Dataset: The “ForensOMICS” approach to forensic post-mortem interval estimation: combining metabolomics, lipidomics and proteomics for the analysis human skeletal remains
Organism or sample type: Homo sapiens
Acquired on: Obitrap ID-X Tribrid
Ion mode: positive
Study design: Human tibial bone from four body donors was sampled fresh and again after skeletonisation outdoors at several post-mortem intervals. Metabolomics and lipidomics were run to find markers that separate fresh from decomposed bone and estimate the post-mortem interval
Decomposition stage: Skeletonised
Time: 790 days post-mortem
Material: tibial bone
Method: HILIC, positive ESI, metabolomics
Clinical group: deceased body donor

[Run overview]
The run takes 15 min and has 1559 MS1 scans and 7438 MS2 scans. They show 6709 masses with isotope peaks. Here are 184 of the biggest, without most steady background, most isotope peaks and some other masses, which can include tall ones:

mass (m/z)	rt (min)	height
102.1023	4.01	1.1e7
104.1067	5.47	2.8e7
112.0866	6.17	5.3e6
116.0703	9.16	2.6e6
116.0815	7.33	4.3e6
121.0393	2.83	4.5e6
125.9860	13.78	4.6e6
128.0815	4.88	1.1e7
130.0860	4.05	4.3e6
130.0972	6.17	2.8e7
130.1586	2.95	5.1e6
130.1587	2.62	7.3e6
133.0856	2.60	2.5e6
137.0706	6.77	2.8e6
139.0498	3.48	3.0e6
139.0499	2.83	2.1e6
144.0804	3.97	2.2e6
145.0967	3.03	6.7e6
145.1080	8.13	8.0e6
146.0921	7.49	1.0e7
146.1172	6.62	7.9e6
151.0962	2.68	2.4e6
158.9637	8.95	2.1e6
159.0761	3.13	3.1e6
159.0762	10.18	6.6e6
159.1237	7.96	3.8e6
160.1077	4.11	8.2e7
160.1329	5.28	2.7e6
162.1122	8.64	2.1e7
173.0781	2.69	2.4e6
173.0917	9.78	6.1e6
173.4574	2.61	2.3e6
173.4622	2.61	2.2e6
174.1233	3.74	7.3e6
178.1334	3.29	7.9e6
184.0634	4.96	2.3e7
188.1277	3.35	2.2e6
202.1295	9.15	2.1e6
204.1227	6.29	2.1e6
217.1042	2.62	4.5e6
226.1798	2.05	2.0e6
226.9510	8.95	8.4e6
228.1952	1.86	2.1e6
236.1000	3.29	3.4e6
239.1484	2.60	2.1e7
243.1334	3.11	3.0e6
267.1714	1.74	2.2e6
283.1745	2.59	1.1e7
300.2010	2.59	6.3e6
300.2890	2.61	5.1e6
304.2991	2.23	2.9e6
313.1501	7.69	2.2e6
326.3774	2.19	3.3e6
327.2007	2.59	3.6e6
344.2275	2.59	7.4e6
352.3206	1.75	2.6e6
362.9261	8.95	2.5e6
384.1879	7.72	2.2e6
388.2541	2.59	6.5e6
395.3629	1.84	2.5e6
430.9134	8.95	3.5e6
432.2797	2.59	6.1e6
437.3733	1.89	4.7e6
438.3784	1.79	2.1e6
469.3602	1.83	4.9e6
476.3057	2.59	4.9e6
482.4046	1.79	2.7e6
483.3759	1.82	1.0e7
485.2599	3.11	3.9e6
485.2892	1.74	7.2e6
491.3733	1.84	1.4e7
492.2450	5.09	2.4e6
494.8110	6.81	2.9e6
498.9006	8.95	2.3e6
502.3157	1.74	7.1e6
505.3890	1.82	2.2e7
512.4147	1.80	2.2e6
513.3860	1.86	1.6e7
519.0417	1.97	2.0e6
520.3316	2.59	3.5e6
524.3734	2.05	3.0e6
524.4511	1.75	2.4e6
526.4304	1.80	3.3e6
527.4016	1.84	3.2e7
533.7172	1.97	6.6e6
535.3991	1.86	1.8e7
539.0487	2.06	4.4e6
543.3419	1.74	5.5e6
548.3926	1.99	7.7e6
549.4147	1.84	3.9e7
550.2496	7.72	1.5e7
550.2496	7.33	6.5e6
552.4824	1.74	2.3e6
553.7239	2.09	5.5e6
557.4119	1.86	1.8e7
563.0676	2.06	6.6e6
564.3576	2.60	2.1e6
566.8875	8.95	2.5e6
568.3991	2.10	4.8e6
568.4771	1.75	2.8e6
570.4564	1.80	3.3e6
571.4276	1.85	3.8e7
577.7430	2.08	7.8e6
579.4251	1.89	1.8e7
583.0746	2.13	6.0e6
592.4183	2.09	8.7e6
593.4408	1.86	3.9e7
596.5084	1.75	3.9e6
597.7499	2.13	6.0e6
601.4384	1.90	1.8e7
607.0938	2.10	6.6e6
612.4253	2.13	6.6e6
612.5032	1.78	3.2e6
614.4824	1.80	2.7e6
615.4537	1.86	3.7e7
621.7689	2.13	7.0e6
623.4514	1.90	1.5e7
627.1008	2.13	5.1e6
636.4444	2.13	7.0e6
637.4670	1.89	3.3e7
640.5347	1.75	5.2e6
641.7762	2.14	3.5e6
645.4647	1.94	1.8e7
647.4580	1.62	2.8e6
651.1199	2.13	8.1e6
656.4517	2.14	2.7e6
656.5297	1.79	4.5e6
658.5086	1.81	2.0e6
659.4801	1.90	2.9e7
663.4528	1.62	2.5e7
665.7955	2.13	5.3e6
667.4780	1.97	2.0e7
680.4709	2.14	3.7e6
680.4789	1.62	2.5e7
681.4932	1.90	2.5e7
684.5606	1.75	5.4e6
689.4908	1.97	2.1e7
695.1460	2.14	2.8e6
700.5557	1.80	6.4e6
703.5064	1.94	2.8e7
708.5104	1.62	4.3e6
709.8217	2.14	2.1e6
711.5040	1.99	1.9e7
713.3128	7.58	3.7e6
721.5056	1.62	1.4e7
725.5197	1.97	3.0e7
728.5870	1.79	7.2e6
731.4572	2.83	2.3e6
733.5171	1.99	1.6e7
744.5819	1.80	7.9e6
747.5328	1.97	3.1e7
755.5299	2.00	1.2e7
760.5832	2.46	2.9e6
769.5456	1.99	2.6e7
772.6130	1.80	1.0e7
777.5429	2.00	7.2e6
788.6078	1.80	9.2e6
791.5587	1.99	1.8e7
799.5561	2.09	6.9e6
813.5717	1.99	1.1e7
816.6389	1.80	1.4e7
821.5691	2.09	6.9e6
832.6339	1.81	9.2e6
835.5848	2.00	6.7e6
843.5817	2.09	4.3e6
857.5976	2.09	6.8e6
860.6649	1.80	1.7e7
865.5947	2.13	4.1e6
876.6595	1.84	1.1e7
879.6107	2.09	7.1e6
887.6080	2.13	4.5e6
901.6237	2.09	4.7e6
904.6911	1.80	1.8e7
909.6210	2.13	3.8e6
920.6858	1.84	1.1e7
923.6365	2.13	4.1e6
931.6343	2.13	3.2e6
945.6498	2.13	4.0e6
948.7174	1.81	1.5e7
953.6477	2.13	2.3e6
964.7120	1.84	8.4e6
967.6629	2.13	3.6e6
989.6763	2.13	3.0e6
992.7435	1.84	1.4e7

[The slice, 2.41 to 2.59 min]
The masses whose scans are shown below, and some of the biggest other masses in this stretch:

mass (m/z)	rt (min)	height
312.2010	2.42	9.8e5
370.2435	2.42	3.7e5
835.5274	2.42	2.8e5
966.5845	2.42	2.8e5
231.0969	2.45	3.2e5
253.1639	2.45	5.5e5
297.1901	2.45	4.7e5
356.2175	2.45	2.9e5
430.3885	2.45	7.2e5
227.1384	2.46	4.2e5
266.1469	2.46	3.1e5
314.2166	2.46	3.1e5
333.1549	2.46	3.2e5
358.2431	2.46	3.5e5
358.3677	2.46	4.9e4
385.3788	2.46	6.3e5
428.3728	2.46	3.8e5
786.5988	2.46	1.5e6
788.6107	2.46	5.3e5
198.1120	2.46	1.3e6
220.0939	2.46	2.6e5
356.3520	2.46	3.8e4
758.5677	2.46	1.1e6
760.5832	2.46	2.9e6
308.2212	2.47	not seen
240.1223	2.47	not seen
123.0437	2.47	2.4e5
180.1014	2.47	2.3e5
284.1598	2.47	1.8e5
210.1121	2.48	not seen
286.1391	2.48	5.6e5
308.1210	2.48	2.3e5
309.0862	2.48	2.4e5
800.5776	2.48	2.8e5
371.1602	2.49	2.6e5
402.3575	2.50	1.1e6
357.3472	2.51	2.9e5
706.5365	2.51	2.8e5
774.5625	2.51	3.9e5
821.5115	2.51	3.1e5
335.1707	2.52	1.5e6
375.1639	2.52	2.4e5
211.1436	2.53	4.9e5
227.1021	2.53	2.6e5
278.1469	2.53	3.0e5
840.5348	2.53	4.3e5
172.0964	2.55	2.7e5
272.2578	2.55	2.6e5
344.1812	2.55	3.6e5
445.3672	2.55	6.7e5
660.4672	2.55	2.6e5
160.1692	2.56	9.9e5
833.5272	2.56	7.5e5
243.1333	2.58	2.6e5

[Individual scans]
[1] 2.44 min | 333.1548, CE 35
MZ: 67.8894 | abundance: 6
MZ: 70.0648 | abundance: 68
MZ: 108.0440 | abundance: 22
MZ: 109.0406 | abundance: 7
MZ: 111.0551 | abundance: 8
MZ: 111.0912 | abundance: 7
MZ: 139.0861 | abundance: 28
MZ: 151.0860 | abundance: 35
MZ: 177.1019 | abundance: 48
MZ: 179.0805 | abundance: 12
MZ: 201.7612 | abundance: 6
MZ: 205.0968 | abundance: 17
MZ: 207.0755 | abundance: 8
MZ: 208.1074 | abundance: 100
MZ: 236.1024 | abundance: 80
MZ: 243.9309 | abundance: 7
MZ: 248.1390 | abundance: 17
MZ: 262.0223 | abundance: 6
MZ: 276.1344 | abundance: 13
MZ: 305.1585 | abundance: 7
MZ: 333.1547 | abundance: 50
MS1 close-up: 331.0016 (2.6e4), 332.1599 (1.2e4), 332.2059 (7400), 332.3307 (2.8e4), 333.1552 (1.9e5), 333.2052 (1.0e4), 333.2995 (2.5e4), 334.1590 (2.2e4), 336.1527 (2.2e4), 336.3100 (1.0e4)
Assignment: Formula candidates: C16H21N4O4+, score 0.64. If right, neutral C16H20N4O4, [M+H]+. Assuming C16H21N4O4+: fragments: 248.1390 C13H18N3O2+, 236.1024 C11H14N3O3+, 208.1074 C10H14N3O2+, 207.0755 C10H11N2O3+, 205.0968 C11H13N2O2+, 179.0805 C9H11N2O2+, 177.1019 C10H13N2O+, 151.0860 C8H11N2O+, 139.0861 C7H11N2O+, 111.0912 C6H11N2+, 111.0551 C5H7N2O+, 108.0440 C6H6NO+, 70.0648 C4H8N+. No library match.

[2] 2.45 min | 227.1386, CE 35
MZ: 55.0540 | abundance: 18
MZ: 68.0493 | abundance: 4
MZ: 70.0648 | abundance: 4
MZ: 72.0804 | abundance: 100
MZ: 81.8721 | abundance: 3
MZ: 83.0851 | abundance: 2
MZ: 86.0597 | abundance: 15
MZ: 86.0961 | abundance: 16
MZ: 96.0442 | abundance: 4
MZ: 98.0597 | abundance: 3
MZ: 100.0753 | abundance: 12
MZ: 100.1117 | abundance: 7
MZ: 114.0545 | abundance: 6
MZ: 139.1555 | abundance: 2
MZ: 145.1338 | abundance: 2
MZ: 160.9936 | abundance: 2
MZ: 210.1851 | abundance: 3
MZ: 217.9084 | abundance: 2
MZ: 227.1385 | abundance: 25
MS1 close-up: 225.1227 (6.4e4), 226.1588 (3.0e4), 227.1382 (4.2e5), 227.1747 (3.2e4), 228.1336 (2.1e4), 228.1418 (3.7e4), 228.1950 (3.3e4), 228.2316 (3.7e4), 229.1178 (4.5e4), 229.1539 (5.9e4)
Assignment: Composition C11H19N2O3+; not identified further. Class: Carboxylic acids and derivatives.
Annotated peaks: 227.1385 C11H19N2O3+ precursor; 114.0545 C5H8NO2+; 100.1117 C6H14N+; 100.0753 C5H10NO+; 96.0442 C5H6NO+; 86.0961 C5H12N+; 86.0597 C4H8NO+; 72.0804 C4H10N+; 68.0493 C4H6N+; 55.0540 C4H7+

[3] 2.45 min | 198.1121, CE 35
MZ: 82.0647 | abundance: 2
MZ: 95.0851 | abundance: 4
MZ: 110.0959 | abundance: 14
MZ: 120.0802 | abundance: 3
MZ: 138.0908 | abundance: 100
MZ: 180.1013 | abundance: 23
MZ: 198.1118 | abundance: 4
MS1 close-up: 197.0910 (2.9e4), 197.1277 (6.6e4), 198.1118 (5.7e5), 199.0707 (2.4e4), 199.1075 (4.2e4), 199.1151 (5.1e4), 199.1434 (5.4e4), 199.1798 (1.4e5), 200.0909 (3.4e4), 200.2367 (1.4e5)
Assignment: Ion C10H16NO3+, likely [M+H]+ of C10H15NO3; structure open.
Annotated peaks: 198.1118 C10H16NO3+ precursor; 180.1013 C10H14NO2+ (loss of H2O); 138.0908 C8H12NO+ (loss of C2H4O2); 110.0959 C7H12N+ (loss of C3H4O3)

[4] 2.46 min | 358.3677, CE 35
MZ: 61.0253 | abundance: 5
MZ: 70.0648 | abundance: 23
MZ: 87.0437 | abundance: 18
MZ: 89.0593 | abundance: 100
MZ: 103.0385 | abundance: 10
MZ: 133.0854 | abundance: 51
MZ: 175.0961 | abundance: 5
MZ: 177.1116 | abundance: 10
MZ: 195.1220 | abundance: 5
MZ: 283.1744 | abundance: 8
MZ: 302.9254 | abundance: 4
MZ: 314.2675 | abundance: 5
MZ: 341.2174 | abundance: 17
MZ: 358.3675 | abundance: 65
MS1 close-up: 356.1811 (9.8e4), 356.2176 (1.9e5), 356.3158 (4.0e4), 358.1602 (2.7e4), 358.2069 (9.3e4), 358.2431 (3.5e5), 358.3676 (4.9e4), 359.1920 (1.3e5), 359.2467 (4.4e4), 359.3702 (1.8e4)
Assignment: Best ion formula, uncertain: C22H48NO2+. This scan alone may not settle the call. The spectrum may be mixed.
Annotated peaks: 358.3675 C22H48NO2+ precursor; 87.0437 C4H7O2+; 70.0648 C4H8N+

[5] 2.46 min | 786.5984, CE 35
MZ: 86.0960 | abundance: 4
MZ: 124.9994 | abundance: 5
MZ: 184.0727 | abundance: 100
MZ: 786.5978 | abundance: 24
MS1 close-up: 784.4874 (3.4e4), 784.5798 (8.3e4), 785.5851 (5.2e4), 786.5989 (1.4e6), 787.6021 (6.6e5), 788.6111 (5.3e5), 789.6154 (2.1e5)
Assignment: Composition C44H85NO8P+; not identified further.
Annotated peaks: 786.5978 C44H85NO8P+ precursor; 184.0727 C5H15NO4P+; 124.9994 C2H6O4P+; 86.0960 C5H12N+

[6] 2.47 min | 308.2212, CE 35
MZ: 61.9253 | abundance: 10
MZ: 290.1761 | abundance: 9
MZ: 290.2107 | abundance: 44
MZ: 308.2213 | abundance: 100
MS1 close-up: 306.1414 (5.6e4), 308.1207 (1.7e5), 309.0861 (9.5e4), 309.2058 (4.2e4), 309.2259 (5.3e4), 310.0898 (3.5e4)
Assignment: Ion C18H30NO3+, likely [M+H]+ of C18H29NO3; structure open.
Annotated peaks: 308.2213 C18H30NO3+ precursor; 290.2107 C18H28NO2+ (loss of H2O)

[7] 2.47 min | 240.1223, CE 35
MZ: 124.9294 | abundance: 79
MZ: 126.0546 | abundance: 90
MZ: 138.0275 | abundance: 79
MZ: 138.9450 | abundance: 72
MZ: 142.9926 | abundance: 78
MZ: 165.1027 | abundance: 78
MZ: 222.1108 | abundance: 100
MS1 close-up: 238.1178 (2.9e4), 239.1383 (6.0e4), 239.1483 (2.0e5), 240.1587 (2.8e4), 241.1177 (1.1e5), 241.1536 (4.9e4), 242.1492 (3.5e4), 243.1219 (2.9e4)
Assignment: Best ion formula, uncertain: C12H18NO4+. Much of the strong signal is not assigned to this ion.

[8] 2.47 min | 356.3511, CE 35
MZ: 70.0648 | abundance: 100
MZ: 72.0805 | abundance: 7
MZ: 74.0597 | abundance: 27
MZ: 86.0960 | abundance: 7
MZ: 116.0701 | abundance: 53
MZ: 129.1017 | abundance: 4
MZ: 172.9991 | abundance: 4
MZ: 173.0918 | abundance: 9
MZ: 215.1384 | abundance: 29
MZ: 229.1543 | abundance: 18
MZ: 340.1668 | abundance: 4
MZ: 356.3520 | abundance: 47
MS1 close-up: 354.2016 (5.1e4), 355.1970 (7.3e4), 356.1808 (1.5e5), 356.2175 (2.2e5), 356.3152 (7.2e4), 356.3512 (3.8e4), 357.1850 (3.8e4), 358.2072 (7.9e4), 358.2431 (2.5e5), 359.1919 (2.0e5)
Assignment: Best ion formula, uncertain: C22H46NO2+. The spectrum may be mixed.
Candidates for C22H45NO2 [M+H]+, with the chance of each: n-oleyldiethanolamine, CCCCCCCCC=CCCCCCCCCN(CCO)CCO: 0.43; not listed: 0.57
Annotated peaks: 356.3520 C22H46NO2+ precursor; 116.0701 C5H10NO2+; 86.0960 C5H12N+; 74.0597 C3H8NO+; 72.0805 C4H10N+; 70.0648 C4H8N+

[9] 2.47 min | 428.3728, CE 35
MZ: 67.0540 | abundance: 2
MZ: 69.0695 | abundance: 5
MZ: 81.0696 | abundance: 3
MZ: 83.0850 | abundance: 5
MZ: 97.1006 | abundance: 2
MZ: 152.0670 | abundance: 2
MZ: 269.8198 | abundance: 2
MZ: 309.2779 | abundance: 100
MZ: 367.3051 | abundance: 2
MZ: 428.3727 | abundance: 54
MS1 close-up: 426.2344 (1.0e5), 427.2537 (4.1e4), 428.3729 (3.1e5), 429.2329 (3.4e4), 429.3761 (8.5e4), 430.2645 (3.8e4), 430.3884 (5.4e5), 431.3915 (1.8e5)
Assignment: Composition C25H50NO4+; not identified further.
Annotated peaks: 428.3727 C25H50NO4+ precursor; 309.2779 C20H37O2+; 83.0850 C6H11+; 69.0695 C5H9+

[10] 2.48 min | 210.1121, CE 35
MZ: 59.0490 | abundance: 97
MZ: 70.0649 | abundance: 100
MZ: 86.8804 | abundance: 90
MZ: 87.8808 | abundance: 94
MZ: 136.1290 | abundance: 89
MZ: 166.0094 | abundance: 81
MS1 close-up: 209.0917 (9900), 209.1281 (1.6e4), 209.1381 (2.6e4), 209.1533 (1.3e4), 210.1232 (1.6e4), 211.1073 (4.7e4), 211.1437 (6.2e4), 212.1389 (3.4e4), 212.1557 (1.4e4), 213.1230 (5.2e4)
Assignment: Composition C11H16NO3+; not identified further. Much of the strong signal is not assigned to this ion.

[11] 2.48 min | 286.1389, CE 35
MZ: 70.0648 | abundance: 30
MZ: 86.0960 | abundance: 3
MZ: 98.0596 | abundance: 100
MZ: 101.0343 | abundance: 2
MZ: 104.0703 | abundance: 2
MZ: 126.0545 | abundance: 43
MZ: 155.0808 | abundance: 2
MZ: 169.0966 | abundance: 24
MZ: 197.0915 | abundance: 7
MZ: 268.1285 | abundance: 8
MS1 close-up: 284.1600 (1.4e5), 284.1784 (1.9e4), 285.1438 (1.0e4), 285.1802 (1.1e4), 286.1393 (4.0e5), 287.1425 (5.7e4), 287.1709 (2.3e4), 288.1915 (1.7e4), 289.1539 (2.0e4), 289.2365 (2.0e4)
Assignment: Ion C12H20N3O5+, likely [M+H]+ of C12H19N3O5; structure open.
Candidates for C12H19N3O5 [M+H]+, with the chance of each: CC(NC(=O)C(C)NC(=O)C1CCCN1C=O)C(=O)O (in silico): 0.22; not listed: 0.78
Annotated peaks: 268.1285 C12H18N3O4+ (loss of H2O); 197.0915 C9H13N2O3+ (loss of C3H7NO2); 169.0966 C8H13N2O2+; 126.0545 C6H8NO2+; 98.0596 C5H8NO+; 70.0648 C4H8N+

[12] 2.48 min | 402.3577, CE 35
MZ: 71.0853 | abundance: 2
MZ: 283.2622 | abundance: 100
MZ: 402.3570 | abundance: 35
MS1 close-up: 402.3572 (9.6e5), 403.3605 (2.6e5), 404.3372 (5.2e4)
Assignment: Composition C23H48NO4+; not identified further.
Candidates for C23H48NO4 [M]+, with the chance of each: 2-hexadecanoyloxyethyl-bis(2-hydroxyethyl)-methylazanium, CCCCCCCCCCCCCCCC(=O)OCC[N+](C)(CCO)CCO: 0.37; not listed: 0.63
Annotated peaks: 402.3570 C23H48NO4+ precursor; 283.2622 C18H35O2+

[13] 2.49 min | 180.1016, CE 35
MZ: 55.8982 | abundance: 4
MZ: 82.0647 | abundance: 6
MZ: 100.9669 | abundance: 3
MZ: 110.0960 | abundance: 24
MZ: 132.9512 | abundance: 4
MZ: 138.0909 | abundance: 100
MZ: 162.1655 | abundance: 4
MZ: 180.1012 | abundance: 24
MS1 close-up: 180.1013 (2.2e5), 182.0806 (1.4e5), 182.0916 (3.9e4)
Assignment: Comes out with scan 3, and the two masses fit one molecule, C10H15NO3, as [M+H]+ there and [M+H-H2O]+ here. Going by this scan only: Tentatively phenacetin, CCOc1ccc(NC(C)=O)cc1 (C10H13NO2, [M+H]+).
Candidates for C10H13NO2 [M+H]+, with the chance of each: phenacetin, CCOc1ccc(NC(C)=O)cc1: 0.53; 1-acetyl-4-ethyl-4H-pyridine-3-carbaldehyde, CCC1C=CN(C(C)=O)C=C1C=O: 0.05; not listed: 0.42
Annotated peaks: 180.1012 C10H14NO2+ precursor; 138.0909 C8H12NO+ (loss of C2H2O); 110.0960 C7H12N+ (loss of C3H2O2); 82.0647 C5H8N+ (loss of C5H6O2)

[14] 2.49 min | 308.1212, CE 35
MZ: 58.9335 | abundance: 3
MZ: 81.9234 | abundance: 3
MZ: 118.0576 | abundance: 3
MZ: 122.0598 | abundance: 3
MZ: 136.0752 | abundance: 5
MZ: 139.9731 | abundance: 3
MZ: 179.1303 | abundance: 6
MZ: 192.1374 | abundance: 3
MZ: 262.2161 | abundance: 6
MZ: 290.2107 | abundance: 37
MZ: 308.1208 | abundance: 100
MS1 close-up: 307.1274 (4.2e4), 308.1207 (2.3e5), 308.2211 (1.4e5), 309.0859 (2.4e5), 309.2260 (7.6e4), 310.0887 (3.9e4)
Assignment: Composition C12H19N3NaO5+; not identified further. Another ion of the same compound would help confirm this.

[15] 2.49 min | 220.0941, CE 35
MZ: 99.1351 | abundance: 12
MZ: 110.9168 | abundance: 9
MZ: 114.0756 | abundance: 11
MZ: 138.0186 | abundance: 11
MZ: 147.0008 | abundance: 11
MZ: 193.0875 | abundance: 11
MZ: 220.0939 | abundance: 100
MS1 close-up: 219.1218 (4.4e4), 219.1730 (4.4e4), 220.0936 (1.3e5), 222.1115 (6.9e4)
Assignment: Comes out with scan 3, and the two masses fit one molecule, C10H15NO3, as [M+H]+ there and [M+Na]+ here. The ion is then C10H15NNaO3+.

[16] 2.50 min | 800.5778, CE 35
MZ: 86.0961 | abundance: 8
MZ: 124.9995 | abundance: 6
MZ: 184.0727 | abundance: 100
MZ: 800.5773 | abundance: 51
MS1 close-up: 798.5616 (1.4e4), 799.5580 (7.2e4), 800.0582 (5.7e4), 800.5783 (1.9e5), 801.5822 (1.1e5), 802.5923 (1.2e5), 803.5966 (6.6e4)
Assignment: Best ion formula, uncertain: C44H83NO9P+.
Annotated peaks: 800.5773 C44H83NO9P+ precursor; 184.0727 C5H15NO4P+; 124.9995 C2H6O4P+; 86.0961 C5H12N+

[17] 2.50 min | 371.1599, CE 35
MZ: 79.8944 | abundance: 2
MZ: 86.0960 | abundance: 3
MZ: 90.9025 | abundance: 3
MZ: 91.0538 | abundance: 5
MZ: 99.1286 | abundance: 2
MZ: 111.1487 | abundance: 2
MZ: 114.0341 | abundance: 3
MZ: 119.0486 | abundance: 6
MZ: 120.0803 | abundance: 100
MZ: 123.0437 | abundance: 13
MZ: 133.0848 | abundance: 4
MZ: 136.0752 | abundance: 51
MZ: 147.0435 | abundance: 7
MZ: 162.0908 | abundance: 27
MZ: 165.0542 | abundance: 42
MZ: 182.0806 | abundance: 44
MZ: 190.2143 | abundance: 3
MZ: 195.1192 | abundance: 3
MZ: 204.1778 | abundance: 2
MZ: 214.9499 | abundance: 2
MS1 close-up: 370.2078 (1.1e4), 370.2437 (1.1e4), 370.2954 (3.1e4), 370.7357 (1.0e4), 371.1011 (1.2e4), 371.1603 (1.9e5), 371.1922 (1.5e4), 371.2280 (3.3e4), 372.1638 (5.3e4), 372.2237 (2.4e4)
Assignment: [M+H]+ of C20H22N2O5; a weak lead is CC(=O)NC(Cc1ccccc1)C(=O)NC(Cc1ccc(O)cc1)C(=O)O or something close to it. Class: Carboxylic acids and derivatives.
Annotated peaks: 182.0806 C9H12NO3+; 165.0542 C9H9O3+; 162.0908 C10H12NO+; 147.0435 C9H7O2+; 136.0752 C8H10NO+; 123.0437 C7H7O2+; 120.0803 C8H10N+; 119.0486 C8H7O+; 91.0538 C7H7+

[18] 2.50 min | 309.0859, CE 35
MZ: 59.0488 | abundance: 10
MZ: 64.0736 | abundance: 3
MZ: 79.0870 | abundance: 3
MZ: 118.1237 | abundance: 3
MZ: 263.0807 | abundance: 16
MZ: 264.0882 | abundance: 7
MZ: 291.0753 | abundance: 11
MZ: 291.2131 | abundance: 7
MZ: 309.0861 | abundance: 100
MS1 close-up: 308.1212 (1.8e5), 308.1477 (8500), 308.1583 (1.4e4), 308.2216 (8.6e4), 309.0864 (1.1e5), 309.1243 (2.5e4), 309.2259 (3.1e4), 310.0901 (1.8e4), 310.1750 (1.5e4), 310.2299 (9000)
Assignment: Ion C17H13N2O4+, likely [M+H]+ of C17H12N2O4; structure open.
Candidates for C17H12N2O4 [M+H]+, with the chance of each: Flazin, O=C(O)c1cc2c([nH]c3ccccc32)c(-c2ccc(CO)o2)n1: 0.31; Chaetominedione, O=c1[nH]c(O)c2cc3ccccc3nc2c1-c1ccc(CO)o1: 0.17; COc1ccc2c3ccnc4cc(CC(=O)O)c(=O)n(c2c1)c43 (in silico): 0.04; O=C1c2ncccc2-c2[nH]c(=O)c3cc(CO)c(CO)cc3c21: 0.03; not listed: 0.45
Annotated peaks: 309.0861 C17H13N2O4+ precursor; 291.0753 C17H11N2O3+ (loss of H2O); 264.0882 C16H12N2O2+•; 263.0807 C16H11N2O2+ (loss of CH2O2)

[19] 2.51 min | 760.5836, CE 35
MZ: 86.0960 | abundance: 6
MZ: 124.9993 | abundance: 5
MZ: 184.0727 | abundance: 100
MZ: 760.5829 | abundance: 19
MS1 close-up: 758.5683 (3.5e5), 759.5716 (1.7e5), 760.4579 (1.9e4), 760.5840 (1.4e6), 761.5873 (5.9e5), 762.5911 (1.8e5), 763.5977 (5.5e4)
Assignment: Ion C42H83NO8P+, likely [M+H]+ of C42H82NO8P; structure open. Class: Glycerophospholipids.
Annotated peaks: 760.5829 C42H83NO8P+ precursor; 184.0727 C5H15NO4P+; 124.9993 C2H6O4P+; 86.0960 C5H12N+

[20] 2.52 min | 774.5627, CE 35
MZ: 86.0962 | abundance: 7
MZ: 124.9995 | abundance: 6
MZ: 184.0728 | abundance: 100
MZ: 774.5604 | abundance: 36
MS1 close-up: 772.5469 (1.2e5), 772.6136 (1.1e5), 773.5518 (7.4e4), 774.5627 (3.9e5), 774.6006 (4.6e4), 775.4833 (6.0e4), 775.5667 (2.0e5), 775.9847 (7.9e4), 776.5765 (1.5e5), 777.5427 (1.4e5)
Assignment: Likely the lipid PC 34:2;O (C42H80NO9P, [M+H]+).
Annotated peaks: 774.5604 C42H81NO9P+ precursor; 184.0728 C5H15NO4P+; 124.9995 C2H6O4P+; 86.0962 C5H12N+

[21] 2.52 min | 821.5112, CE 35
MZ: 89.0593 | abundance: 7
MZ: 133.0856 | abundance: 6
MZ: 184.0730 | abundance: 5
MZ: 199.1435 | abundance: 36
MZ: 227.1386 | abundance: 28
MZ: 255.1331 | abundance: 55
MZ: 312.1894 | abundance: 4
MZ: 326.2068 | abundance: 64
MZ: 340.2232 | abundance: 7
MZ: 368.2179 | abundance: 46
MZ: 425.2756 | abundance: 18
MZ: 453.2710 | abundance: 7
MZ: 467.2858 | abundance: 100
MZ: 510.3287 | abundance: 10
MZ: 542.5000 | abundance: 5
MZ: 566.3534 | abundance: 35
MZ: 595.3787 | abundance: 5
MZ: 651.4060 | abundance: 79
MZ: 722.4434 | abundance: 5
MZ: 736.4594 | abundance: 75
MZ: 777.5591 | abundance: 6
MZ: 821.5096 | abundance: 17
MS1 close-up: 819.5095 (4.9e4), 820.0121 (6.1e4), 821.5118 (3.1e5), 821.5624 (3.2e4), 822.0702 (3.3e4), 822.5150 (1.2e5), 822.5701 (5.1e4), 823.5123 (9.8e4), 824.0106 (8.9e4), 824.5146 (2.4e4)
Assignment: No confident formula. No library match.

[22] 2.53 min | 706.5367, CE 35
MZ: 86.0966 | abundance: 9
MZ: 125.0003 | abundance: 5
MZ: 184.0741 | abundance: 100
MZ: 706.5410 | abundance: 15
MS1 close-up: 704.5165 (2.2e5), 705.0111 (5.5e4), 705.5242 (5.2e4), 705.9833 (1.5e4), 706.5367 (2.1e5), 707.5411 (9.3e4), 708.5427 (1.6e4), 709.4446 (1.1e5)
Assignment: PC 30:0, C38H76NO8P, [M+H]+; phosphatidylcholine by its class-specific fragments. Only the total of carbons and double bonds is known.
Annotated peaks: 706.5410 C38H77NO8P+ precursor; 125.0003 C2H6O4P+; 86.0966 C5H12N+

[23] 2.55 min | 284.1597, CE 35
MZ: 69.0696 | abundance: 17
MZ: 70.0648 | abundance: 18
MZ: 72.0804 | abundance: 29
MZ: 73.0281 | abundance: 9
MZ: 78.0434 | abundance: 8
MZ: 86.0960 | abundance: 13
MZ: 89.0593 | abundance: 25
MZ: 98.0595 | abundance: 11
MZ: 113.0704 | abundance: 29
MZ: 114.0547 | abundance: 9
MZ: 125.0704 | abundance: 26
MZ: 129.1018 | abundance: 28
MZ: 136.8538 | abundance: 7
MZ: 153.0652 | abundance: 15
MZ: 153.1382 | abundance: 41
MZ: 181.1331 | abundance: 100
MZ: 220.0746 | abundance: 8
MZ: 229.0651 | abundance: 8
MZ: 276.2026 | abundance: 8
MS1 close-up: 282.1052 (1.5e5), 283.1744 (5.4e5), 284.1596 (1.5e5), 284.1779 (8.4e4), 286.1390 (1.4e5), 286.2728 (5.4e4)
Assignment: Composition C13H22N3O4+; not identified further. Another ion of the same compound would help confirm this.
Annotated peaks: 181.1331 C10H17N2O+; 153.1382 C9H17N2+; 153.0652 C7H9N2O2+; 129.1018 C6H13N2O+; 125.0704 C6H9N2O+; 114.0547 C5H8NO2+; 113.0704 C5H9N2O+; 98.0595 C5H8NO+; 89.0593 C4H9O2+; 86.0960 C5H12N+; 73.0281 C3H5O2+; 72.0804 C4H10N+; 70.0648 C4H8N+; 69.0696 C5H9+

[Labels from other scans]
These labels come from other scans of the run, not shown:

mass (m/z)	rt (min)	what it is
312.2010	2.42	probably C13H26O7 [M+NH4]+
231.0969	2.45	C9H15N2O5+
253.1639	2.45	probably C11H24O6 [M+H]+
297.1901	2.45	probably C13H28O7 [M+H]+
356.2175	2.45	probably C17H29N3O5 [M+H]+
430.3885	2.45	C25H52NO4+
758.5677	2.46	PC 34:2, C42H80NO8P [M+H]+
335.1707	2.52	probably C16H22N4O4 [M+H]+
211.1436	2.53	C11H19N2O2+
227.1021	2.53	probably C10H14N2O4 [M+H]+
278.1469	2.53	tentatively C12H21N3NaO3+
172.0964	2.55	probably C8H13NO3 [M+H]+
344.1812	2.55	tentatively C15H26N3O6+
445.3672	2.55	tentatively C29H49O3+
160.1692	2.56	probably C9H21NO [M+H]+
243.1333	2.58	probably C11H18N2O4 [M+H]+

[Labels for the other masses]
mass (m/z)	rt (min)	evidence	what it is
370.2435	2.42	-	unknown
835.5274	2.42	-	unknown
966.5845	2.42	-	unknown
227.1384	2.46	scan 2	C11H19N2O3+
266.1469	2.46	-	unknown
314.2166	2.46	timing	probably [M+NH4]+ of the molecule that gives 297.1901 (C13H28O7)
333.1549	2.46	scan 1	unknown
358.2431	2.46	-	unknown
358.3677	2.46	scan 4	tentatively C22H48NO2+ (the spectrum may be mixed)
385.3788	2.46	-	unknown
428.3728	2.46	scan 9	C25H50NO4+
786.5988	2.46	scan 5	C44H85NO8P+
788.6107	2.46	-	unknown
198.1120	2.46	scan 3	probably C10H15NO3 [M+H]+
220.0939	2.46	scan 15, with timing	probably [M+Na]+ of the molecule that gives 198.1120 (C10H15NO3)
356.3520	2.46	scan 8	tentatively C22H46NO2+ (the spectrum may be mixed)
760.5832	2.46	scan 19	probably C42H82NO8P [M+H]+
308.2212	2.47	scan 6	probably C18H29NO3 [M+H]+ (not in the survey scan, so doubtful)
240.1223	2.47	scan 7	tentatively C12H18NO4+ (the spectrum may be mixed) (not in the survey scan, so doubtful)
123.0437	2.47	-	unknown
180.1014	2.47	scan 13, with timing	tentatively phenacetin, C10H13NO2 [M+H]+, though it may just be [M+H-H2O]+ of the molecule that gives 198.1120 (C10H15NO3)
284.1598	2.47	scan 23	probably C13H22N3O4+
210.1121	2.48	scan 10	probably C11H16NO3+ (the spectrum may be mixed) (not in the survey scan, so doubtful)
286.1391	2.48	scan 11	probably C12H19N3O5 [M+H]+
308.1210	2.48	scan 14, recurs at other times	probably C12H19N3NaO5+ (perhaps background, or a peak's tail)
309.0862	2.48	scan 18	probably C17H12N2O4 [M+H]+
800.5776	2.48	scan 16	tentatively C44H83NO9P+
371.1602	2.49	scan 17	tentatively CC(=O)NC(Cc1ccccc1)C(=O)NC(Cc1ccc(O)cc1)C(=O)O or an isomer, C20H22N2O5 [M+H]+
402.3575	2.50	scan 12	C23H48NO4+
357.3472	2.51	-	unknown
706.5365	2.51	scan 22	PC 30:0, C38H76NO8P [M+H]+
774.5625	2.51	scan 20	likely PC 34:2;O, C42H80NO9P [M+H]+
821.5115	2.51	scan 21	unknown
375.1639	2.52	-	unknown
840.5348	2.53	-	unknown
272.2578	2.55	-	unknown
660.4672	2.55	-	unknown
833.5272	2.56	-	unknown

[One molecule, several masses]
- At 2.45 min, 2 masses probably come from one molecule, C13H28O7: 297.1901 [M+H]+ and 314.2166 [M+NH4]+.
- At 2.46 min, 2 masses probably come from one molecule, C10H15NO3: 198.1120 [M+H]+ and 220.0939 [M+Na]+.